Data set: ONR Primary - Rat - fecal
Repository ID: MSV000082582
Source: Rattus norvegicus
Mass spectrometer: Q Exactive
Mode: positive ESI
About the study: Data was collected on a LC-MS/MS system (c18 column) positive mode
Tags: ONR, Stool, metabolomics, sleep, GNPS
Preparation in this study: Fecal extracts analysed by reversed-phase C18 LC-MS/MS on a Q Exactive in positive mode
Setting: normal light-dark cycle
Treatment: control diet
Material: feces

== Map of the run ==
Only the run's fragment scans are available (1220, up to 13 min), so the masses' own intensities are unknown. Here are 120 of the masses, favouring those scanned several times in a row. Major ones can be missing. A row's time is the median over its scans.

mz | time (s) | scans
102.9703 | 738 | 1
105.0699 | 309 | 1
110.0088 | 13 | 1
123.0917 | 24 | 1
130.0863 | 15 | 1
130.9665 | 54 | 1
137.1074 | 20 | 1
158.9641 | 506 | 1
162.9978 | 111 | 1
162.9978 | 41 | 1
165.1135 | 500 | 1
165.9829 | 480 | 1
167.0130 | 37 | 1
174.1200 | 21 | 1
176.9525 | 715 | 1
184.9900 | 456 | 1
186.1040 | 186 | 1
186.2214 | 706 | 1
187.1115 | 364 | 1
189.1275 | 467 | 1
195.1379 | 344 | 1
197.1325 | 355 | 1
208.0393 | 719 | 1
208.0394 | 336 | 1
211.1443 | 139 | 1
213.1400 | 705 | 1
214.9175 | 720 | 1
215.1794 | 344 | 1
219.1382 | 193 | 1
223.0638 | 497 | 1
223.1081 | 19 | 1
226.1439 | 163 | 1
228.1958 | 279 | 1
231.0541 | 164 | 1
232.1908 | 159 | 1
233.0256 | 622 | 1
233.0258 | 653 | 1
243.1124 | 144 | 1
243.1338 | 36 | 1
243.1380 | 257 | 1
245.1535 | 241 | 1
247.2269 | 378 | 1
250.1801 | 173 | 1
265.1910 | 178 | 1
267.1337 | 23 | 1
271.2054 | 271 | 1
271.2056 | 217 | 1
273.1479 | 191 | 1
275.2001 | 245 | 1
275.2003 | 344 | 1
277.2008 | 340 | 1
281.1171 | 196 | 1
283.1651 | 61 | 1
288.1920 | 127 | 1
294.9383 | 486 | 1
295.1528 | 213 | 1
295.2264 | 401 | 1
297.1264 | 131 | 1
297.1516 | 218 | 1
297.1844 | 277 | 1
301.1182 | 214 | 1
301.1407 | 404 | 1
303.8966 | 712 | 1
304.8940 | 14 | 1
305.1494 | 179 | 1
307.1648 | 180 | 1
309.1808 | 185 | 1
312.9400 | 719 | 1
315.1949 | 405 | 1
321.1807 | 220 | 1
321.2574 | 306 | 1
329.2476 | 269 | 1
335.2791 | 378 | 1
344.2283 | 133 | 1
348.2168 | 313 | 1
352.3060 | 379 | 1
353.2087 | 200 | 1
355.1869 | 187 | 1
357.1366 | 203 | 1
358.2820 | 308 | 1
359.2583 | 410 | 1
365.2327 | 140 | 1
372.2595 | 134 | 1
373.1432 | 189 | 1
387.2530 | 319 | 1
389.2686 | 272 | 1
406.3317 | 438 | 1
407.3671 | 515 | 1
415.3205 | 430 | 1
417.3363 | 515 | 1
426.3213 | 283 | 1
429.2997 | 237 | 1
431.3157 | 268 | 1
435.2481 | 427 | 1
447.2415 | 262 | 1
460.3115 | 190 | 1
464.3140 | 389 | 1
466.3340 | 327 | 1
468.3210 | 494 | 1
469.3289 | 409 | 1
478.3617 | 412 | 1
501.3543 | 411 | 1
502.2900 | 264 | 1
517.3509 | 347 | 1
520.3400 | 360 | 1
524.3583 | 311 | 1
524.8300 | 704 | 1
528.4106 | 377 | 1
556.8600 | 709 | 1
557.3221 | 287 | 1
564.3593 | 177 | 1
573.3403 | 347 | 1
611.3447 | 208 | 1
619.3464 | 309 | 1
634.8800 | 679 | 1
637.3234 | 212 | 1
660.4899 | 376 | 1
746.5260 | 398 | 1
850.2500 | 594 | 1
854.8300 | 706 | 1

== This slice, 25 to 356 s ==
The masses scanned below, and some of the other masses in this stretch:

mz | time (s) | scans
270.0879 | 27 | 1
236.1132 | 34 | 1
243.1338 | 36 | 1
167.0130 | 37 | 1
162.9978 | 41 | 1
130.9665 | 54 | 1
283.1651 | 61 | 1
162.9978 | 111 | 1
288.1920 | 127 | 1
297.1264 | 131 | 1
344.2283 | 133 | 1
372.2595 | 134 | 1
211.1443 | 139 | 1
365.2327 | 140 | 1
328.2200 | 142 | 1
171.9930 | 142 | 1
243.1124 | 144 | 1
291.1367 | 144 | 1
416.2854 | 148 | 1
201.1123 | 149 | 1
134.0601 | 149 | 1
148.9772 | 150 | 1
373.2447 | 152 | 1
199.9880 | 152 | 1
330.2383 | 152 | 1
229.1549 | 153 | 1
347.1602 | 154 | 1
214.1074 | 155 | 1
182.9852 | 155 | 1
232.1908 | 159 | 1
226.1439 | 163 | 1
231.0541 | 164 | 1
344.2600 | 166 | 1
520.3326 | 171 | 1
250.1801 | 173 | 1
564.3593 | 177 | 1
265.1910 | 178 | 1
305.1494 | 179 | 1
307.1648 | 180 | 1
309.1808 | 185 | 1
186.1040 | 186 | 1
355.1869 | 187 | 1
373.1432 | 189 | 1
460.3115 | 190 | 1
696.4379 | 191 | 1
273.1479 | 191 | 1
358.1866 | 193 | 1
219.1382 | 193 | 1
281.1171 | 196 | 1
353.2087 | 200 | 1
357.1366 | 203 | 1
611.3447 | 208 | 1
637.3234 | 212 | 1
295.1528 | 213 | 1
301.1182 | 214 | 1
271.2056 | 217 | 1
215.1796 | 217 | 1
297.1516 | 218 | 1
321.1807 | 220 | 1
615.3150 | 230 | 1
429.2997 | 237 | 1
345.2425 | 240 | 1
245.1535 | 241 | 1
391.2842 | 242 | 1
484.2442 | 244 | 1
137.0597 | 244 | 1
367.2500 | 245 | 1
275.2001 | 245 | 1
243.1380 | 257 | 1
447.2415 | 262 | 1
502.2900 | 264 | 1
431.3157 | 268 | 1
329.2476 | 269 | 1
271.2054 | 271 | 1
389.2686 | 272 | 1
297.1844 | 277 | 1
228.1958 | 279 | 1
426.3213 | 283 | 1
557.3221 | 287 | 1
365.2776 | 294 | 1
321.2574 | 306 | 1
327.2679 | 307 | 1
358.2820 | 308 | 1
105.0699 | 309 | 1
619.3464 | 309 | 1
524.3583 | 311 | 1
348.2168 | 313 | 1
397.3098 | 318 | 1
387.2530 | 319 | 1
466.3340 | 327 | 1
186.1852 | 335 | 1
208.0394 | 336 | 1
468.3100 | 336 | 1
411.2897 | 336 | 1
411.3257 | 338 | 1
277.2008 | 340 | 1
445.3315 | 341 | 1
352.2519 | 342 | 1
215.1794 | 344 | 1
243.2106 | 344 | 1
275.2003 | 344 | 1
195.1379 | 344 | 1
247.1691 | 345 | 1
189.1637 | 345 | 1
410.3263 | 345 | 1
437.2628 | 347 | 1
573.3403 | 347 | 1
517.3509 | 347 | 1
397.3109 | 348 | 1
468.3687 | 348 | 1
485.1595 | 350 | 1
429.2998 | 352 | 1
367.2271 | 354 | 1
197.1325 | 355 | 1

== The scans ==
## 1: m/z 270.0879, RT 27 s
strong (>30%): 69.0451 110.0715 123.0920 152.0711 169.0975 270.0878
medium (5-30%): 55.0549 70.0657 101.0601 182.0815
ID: Fragments with one fitting formula: 152.0711 C8H10NO2+, 101.0601 C5H9O2+, 70.0657 C4H8N+, 69.0451 C3H5N2+, 55.0549 C4H7+. Commonly read as 70.0657 (proline immonium), though other structures fit.

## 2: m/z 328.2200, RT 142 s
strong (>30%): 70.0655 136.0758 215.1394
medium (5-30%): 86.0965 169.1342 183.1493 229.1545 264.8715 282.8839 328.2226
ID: Fragments with one fitting formula: 86.0965 C5H12N+, 70.0655 C4H8N+. Commonly read as 86.0965 (leucine or isoleucine immonium), 70.0655 (proline immonium), though other structures fit.

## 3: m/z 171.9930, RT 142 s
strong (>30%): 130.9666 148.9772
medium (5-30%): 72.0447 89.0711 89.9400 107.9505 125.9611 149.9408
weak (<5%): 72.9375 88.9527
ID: Reads as inorganic or metal-containing ion. (p = 0.80)

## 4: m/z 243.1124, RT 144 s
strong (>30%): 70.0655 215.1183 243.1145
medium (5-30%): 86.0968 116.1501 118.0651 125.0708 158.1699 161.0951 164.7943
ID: Likely formula C14H14N2O2 ([M+H]+, ion C14H15N2O2+). (p = 0.86).
Structure candidates, most likely first: O=C1NC(=Cc2ccccc2)C(=O)N2CCCC12 as [M+H]+: 0.50; O=C1NC(C(O)c2ccccc2)C(=O)N2CCCC12 as [M+H-H2O]+: 0.07; cyclo(tyrosyl-prolyl), O=C1NC(Cc2ccc(O)cc2)C(=O)N2CCCC12 as [M+H-H2O]+: 0.06; Penicillatide B, O=C1NC(O)(Cc2ccccc2)C(=O)N2CCCC12 as [M+H-H2O]+: 0.04; cyclo(-L-Phe-D-6-Hyp), O=C1C(Cc2ccccc2)N=C(O)C2(O)CCCN12 as [M+H-H2O]+: 0.03; not listed: 0.30

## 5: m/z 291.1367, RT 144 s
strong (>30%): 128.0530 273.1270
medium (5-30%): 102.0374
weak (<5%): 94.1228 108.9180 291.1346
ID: Candidate ion formulas, none certain: C12H23N2O4S+ 0.79. The first would be C12H22N2O4S as [M+H]+. Mass differences fit H2O to 273.1270.

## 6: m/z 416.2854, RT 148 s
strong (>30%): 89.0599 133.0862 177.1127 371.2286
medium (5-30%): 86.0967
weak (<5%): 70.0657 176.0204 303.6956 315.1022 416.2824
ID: Likely formula C18H38O9 ([M+NH4]+, ion C18H42NO9+). (p = 0.83). Class: Organooxygen compounds.
Structure candidates for C18H38O9 [M+NH4]+, most likely first: 3,6,9,12,15,18,21,24-octaoxahexacosan-1-ol, CCOCCOCCOCCOCCOCCOCCOCCOCCO: 0.41; not listed: 0.59

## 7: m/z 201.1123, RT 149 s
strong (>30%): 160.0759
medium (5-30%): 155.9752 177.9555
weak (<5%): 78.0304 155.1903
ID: Tentative composition C10H17O4+. This ion alone may not settle the call. Some main peaks are unassigned, so the spectrum may be mixed.

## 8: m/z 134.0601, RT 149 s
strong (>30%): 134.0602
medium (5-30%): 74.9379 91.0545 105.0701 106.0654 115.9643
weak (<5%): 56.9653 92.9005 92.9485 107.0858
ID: Tentative composition C8H8NO+.

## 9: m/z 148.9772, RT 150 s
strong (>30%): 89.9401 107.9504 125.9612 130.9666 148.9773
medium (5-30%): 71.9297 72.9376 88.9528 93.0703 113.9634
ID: Reads as inorganic or metal-containing ion. (p = 0.80)

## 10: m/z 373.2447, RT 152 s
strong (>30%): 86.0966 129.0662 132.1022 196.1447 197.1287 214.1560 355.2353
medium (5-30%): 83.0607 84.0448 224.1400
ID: Likely formula C17H32N4O5 ([M+H]+, ion C17H33N4O5+). (p = 1.00). Class: Carboxylic acids and derivatives.
Structure candidates for C17H32N4O5 [M+H]+, most likely first: Gln-Ile-Leu, CCC(C)C(NC(=O)C(N)CCC(N)=O)C(=O)NC(CC(C)C)C(=O)O: 0.13; Gln-Leu-Leu, CC(C)CC(NC(=O)C(CC(C)C)NC(=O)C(N)CCC(N)=O)C(=O)O: 0.12; Gln-Leu-Ile, CCC(C)C(NC(=O)C(CC(C)C)NC(=O)C(N)CCC(N)=O)C(=O)O: 0.08; Gln-Ile-Ile, CCC(C)C(NC(=O)C(NC(=O)C(N)CCC(N)=O)C(C)CC)C(=O)O: 0.06; not listed: 0.61

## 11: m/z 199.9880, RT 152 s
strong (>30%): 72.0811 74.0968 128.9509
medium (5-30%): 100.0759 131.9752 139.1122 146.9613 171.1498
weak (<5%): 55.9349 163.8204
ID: Reads as inorganic or metal-containing ion. A better scan would help confirm this. (p = 0.78)

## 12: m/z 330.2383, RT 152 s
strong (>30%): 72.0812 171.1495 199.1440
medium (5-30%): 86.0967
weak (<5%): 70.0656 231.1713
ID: Likely formula C16H31N3O4 ([M+H]+, ion C16H32N3O4+). (p = 0.99).
Structure candidates for C16H31N3O4 [M+H]+, most likely first: Val-Val-Leu, CC(C)CC(NC(=O)C(NC(=O)C(N)C(C)C)C(C)C)C(=O)O: 0.29; Val-Val-Ile, CCC(C)C(NC(=O)C(NC(=O)C(N)C(C)C)C(C)C)C(=O)O: 0.18; not listed: 0.53

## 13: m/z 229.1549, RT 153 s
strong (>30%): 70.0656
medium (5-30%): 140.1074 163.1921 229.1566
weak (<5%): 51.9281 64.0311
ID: Tentative composition C11H21N2O3+. (p = 0.68). Class: Carboxylic acids and derivatives.
Structure candidates for C11H20N2O3 [M+H]+, most likely first: Pro-ile, CCC(C)C(NC(=O)C1CCCN1)C(=O)O: 0.25; not listed: 0.75

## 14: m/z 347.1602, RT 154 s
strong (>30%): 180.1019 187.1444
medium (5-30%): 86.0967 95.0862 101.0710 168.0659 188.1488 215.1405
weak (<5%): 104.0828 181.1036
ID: Tentative composition C18H23N2O5+. A better scan would help confirm this. (p = 0.86)

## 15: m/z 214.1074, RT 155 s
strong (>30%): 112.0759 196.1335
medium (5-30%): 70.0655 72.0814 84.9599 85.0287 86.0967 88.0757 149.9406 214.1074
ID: Composition C10H16NO4+; not identified further. A better scan would help confirm this.

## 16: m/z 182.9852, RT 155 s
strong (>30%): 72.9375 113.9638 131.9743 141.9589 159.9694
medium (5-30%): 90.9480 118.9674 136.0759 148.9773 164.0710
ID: Reads as inorganic or metal-containing ion. (p = 0.80)

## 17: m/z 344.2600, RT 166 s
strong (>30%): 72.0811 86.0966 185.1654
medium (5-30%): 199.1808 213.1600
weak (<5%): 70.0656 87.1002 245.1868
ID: Fragments with one fitting formula: 86.0966 C5H12N+, 72.0811 C4H10N+. Commonly read as 86.0966 (leucine or isoleucine immonium), though other structures fit.

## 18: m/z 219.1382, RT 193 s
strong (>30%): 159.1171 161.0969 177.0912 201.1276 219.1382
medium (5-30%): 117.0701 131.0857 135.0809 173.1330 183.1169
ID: Mass differences fit H2O to 201.1276, C3H6 to 177.0912, CH2O2 to 173.1330, C2H4O2 to 159.1171. Fragments with one fitting formula: 173.1330 C13H17+, 159.1171 C12H15+, 135.0809 C9H11O+, 131.0857 C10H11+, 117.0701 C9H9+.

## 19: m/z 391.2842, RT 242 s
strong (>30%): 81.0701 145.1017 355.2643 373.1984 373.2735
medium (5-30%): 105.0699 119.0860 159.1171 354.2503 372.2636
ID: Composition C24H39O4+; not identified further. (p = 1.00) Class: Steroids and steroid derivatives.

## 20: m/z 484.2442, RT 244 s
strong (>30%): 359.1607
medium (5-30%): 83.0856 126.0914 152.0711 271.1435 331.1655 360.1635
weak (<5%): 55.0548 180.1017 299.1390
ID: Composition C26H34N3O6+; not identified further. (p = 0.98) Class: Tetrapyrroles and derivatives.

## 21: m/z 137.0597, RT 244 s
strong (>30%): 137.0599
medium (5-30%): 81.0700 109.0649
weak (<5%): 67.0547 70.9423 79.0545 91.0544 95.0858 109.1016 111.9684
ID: Composition C8H9O2+; not identified further. (p = 1.00)

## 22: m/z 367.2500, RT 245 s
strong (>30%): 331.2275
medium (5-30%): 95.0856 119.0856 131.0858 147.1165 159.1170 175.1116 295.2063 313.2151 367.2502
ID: Likely formula C21H34O5 ([M+H]+, ion C21H35O5+). (p = 0.94). Class: Steroids and steroid derivatives.
Structure candidates for C21H34O5 [M+H]+, most likely first: Cortolone, CC12CCC(O)CC1CCC1C2C(=O)CC2(C)C1CCC2(O)C(O)CO: 0.25; CC12CC(=O)C3C(CCC4C(O)C(O)CCC43C)C1CCC2C(O)CO (in silico): 0.03; not listed: 0.72

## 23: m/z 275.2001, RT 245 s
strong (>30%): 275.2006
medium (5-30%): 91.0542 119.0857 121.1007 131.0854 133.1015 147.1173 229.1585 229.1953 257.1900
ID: Composition C18H27O2+; not identified further. (p = 1.00)

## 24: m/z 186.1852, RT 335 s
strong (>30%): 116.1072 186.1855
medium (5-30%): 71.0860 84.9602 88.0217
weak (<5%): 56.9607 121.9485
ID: Likely formula C11H23NO ([M+H]+, ion C11H24NO+). (p = 0.99).
Structure candidates for C11H23NO [M+H]+, most likely first: CCC(C)CNC(=O)C(C)C(C)C (in silico): 0.12; N-[(2S)-2-methylbutyl]hexanamide, CCCCCC(=O)NCC(C)CC: 0.08; 3-methyl-N-(2-methylbutyl)pentanamide, CCC(C)CNC(=O)CC(C)CC: 0.08; N-pentylhexanamide, CCCCCNC(=O)CCCCC: 0.07; not listed: 0.65

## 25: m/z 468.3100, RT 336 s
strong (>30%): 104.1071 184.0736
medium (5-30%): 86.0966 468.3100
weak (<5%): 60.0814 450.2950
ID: Level 3: LPC 14:0 | C22H46NO7P | [M+H]+.

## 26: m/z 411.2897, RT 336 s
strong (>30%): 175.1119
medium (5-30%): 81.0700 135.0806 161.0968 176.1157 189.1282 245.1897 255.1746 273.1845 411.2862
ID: Composition C27H39O3+; not identified further. (p = 0.97)

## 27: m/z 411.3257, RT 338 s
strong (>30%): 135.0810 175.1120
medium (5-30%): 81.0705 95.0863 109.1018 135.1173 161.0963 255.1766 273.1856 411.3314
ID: Composition C28H43O2+; not identified further. (p = 1.00) Class: Prenol lipids.

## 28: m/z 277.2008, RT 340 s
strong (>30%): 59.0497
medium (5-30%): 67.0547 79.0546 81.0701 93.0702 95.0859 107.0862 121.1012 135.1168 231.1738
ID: Tentative composition C14H29O5+. (p = 0.82)

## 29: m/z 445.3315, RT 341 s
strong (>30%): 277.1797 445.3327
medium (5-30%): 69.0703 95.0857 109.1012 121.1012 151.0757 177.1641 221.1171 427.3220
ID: Composition C28H45O4+; not identified further. (p = 1.00)

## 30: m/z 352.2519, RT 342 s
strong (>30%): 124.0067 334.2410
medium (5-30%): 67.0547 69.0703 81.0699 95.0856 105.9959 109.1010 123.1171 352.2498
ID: Likely formula C17H37NO4S ([M+H]+, ion C17H38NO4S+). (p = 0.97) Class: Organic sulfonic acids and derivatives.

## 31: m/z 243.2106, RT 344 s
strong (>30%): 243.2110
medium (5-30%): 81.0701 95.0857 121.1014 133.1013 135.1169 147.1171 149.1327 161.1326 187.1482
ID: Composition C18H27+; not identified further. (p = 1.00)

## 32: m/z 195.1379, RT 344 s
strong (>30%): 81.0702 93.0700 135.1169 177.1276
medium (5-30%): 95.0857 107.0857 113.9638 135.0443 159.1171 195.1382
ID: Composition C12H19O2+; not identified further. (p = 1.00) Class: Lactones.

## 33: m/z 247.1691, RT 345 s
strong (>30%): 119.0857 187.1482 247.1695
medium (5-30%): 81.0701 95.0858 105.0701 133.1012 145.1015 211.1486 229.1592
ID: Composition C16H23O2+; not identified further. (p = 1.00)

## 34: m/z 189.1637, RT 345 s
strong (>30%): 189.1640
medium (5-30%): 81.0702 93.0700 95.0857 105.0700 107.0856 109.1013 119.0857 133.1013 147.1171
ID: Composition C14H21+; not identified further. (p = 1.00)

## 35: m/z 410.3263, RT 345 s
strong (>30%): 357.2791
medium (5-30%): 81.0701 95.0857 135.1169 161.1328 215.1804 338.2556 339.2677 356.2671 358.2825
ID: Level 3: C24H40O4 | [M+NH4]+ | Deoxycholic acid or isomer | CC(CCC(=O)O)C1CCC2C3CCC4CC(O)CCC4(C)C3CC(O)C12C Could also be ChenoDeoxyCholic acid (CC(CCC(=O)O)C1CCC2C3C(O)CC4CC(O)CCC4(C)C3CCC12C). Compound class: Lipids and lipid-like molecules / Steroids and steroid derivatives.

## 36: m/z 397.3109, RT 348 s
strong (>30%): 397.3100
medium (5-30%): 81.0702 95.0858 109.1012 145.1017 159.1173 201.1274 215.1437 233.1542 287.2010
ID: Composition C27H41O2+; not identified further. (p = 0.98)

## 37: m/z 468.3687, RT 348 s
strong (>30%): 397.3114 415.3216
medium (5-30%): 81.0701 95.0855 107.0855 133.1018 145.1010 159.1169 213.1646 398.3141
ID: C27H46O5, [M+NH4]+: trihydroxycholestanoic acid or an isomer (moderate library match). CC(CCCC(C)C1CCC2C3C(O)CC4CC(O)CCC4(C)C3CC(O)C12C)C(=O)O. Belongs to Steroids and steroid derivatives.

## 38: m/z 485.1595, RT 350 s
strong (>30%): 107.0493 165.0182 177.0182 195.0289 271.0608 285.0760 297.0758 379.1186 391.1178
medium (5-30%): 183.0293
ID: Likely formula C29H24O7 ([M+H]+, ion C29H25O7+). (p = 1.00) Class: Diarylheptanoids.

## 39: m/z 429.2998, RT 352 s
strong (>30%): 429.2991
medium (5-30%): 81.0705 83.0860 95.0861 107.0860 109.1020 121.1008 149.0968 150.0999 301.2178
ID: Tentative composition C27H41O4+. (p = 0.68) Class: Prenol lipids.

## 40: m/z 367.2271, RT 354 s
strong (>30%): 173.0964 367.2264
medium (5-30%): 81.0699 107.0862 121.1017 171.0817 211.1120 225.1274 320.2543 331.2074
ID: Composition C24H31O3+; not identified further. (p = 1.00) Class: Steroids and steroid derivatives.

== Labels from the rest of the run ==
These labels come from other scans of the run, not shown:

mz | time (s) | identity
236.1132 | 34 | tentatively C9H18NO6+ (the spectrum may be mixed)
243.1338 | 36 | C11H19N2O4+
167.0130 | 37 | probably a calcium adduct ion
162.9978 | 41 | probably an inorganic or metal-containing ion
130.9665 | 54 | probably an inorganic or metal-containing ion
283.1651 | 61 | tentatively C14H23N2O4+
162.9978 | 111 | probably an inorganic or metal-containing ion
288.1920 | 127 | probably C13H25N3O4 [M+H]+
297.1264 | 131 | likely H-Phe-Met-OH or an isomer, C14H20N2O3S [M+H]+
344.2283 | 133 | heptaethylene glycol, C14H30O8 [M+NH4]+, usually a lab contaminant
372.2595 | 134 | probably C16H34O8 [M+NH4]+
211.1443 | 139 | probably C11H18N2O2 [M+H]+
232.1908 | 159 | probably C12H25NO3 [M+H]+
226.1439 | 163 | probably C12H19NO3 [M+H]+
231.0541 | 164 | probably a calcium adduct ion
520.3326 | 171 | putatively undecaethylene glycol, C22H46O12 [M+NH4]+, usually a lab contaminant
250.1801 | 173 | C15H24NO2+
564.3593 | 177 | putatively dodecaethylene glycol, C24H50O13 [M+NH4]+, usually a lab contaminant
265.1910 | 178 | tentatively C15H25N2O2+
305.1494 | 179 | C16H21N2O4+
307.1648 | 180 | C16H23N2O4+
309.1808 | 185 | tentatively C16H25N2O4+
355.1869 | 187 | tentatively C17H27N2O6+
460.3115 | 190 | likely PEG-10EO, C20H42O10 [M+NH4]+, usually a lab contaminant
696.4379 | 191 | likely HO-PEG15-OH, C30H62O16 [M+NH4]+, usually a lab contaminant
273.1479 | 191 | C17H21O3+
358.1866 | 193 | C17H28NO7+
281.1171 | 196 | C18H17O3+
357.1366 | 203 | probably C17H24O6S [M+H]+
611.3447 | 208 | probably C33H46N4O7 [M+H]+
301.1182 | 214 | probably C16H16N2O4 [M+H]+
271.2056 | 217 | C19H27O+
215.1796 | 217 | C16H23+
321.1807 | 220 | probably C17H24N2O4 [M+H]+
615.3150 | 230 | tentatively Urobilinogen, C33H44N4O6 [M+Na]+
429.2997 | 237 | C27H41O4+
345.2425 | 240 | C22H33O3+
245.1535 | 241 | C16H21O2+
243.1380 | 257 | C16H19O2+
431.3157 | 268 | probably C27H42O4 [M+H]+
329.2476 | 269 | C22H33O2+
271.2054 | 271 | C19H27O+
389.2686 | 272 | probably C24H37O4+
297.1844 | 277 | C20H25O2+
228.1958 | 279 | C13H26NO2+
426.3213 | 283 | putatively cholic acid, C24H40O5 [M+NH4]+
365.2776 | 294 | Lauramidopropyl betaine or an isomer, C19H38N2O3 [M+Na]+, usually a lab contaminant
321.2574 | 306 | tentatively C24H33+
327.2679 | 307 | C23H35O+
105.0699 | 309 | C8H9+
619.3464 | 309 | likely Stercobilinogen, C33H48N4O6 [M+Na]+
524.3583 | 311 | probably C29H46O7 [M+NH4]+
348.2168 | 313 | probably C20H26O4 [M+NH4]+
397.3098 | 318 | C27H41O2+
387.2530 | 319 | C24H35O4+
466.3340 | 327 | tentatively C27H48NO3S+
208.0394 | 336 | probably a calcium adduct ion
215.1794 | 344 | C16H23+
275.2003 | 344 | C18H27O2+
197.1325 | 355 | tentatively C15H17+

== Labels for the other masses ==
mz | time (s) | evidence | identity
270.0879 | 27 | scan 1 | unknown
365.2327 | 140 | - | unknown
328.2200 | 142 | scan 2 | unknown
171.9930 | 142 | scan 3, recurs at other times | probably an inorganic or metal-containing ion (perhaps background, or a peak's tail)
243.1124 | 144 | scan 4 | probably C14H14N2O2 [M+H]+
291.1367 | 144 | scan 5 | unknown
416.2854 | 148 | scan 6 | probably C18H38O9 [M+NH4]+
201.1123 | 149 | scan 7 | tentatively C10H17O4+ (the spectrum may be mixed)
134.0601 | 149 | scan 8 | tentatively C8H8NO+
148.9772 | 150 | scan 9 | probably an inorganic or metal-containing ion
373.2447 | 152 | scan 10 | probably C17H32N4O5 [M+H]+
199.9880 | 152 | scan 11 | probably an inorganic or metal-containing ion
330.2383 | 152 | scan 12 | probably C16H31N3O4 [M+H]+
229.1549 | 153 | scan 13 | tentatively C11H21N2O3+
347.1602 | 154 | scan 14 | tentatively C18H23N2O5+
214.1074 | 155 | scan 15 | probably C10H16NO4+
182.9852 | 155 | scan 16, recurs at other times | probably an inorganic or metal-containing ion (perhaps background, or a peak's tail)
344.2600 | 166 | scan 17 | unknown
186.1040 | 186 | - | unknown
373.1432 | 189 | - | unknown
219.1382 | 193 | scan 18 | unknown
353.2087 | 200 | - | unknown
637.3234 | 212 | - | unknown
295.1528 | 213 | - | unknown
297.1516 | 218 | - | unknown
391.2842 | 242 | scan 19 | C24H39O4+
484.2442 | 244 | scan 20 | C26H34N3O6+
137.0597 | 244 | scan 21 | C8H9O2+
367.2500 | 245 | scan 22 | probably C21H34O5 [M+H]+
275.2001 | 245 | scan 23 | C18H27O2+
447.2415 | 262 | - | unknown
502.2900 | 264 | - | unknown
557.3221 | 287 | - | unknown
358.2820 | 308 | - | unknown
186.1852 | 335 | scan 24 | probably C11H23NO [M+H]+
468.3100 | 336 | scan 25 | LPC 14:0, C22H46NO7P [M+H]+
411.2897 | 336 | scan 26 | C27H39O3+
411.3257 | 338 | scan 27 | C28H43O2+
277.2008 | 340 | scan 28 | tentatively C14H29O5+
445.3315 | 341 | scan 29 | C28H45O4+
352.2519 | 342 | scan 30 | probably C17H37NO4S [M+H]+
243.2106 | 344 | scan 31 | C18H27+
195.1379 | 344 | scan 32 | C12H19O2+
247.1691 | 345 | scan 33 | C16H23O2+
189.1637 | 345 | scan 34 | C14H21+
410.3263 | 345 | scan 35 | tentatively Deoxycholic acid or an isomer, C24H40O4 [M+NH4]+
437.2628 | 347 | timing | probably [M+2Na-H]+ of the molecule that gives 410.3263 (tentatively Deoxycholic acid or an isomer)
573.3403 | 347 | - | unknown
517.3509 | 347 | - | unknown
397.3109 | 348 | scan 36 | C27H41O2+
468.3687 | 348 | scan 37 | tentatively trihydroxycholestanoic acid or an isomer, C27H46O5 [M+NH4]+
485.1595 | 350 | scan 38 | probably C29H24O7 [M+H]+
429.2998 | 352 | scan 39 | tentatively C27H41O4+
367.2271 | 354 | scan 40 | C24H31O3+

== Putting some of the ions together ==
- At 345 s, 2 masses probably come from one molecule, tentatively Deoxycholic acid or an isomer (C24H40O4): 410.3263 [M+NH4]+ and 437.2628 [M+2Na-H]+.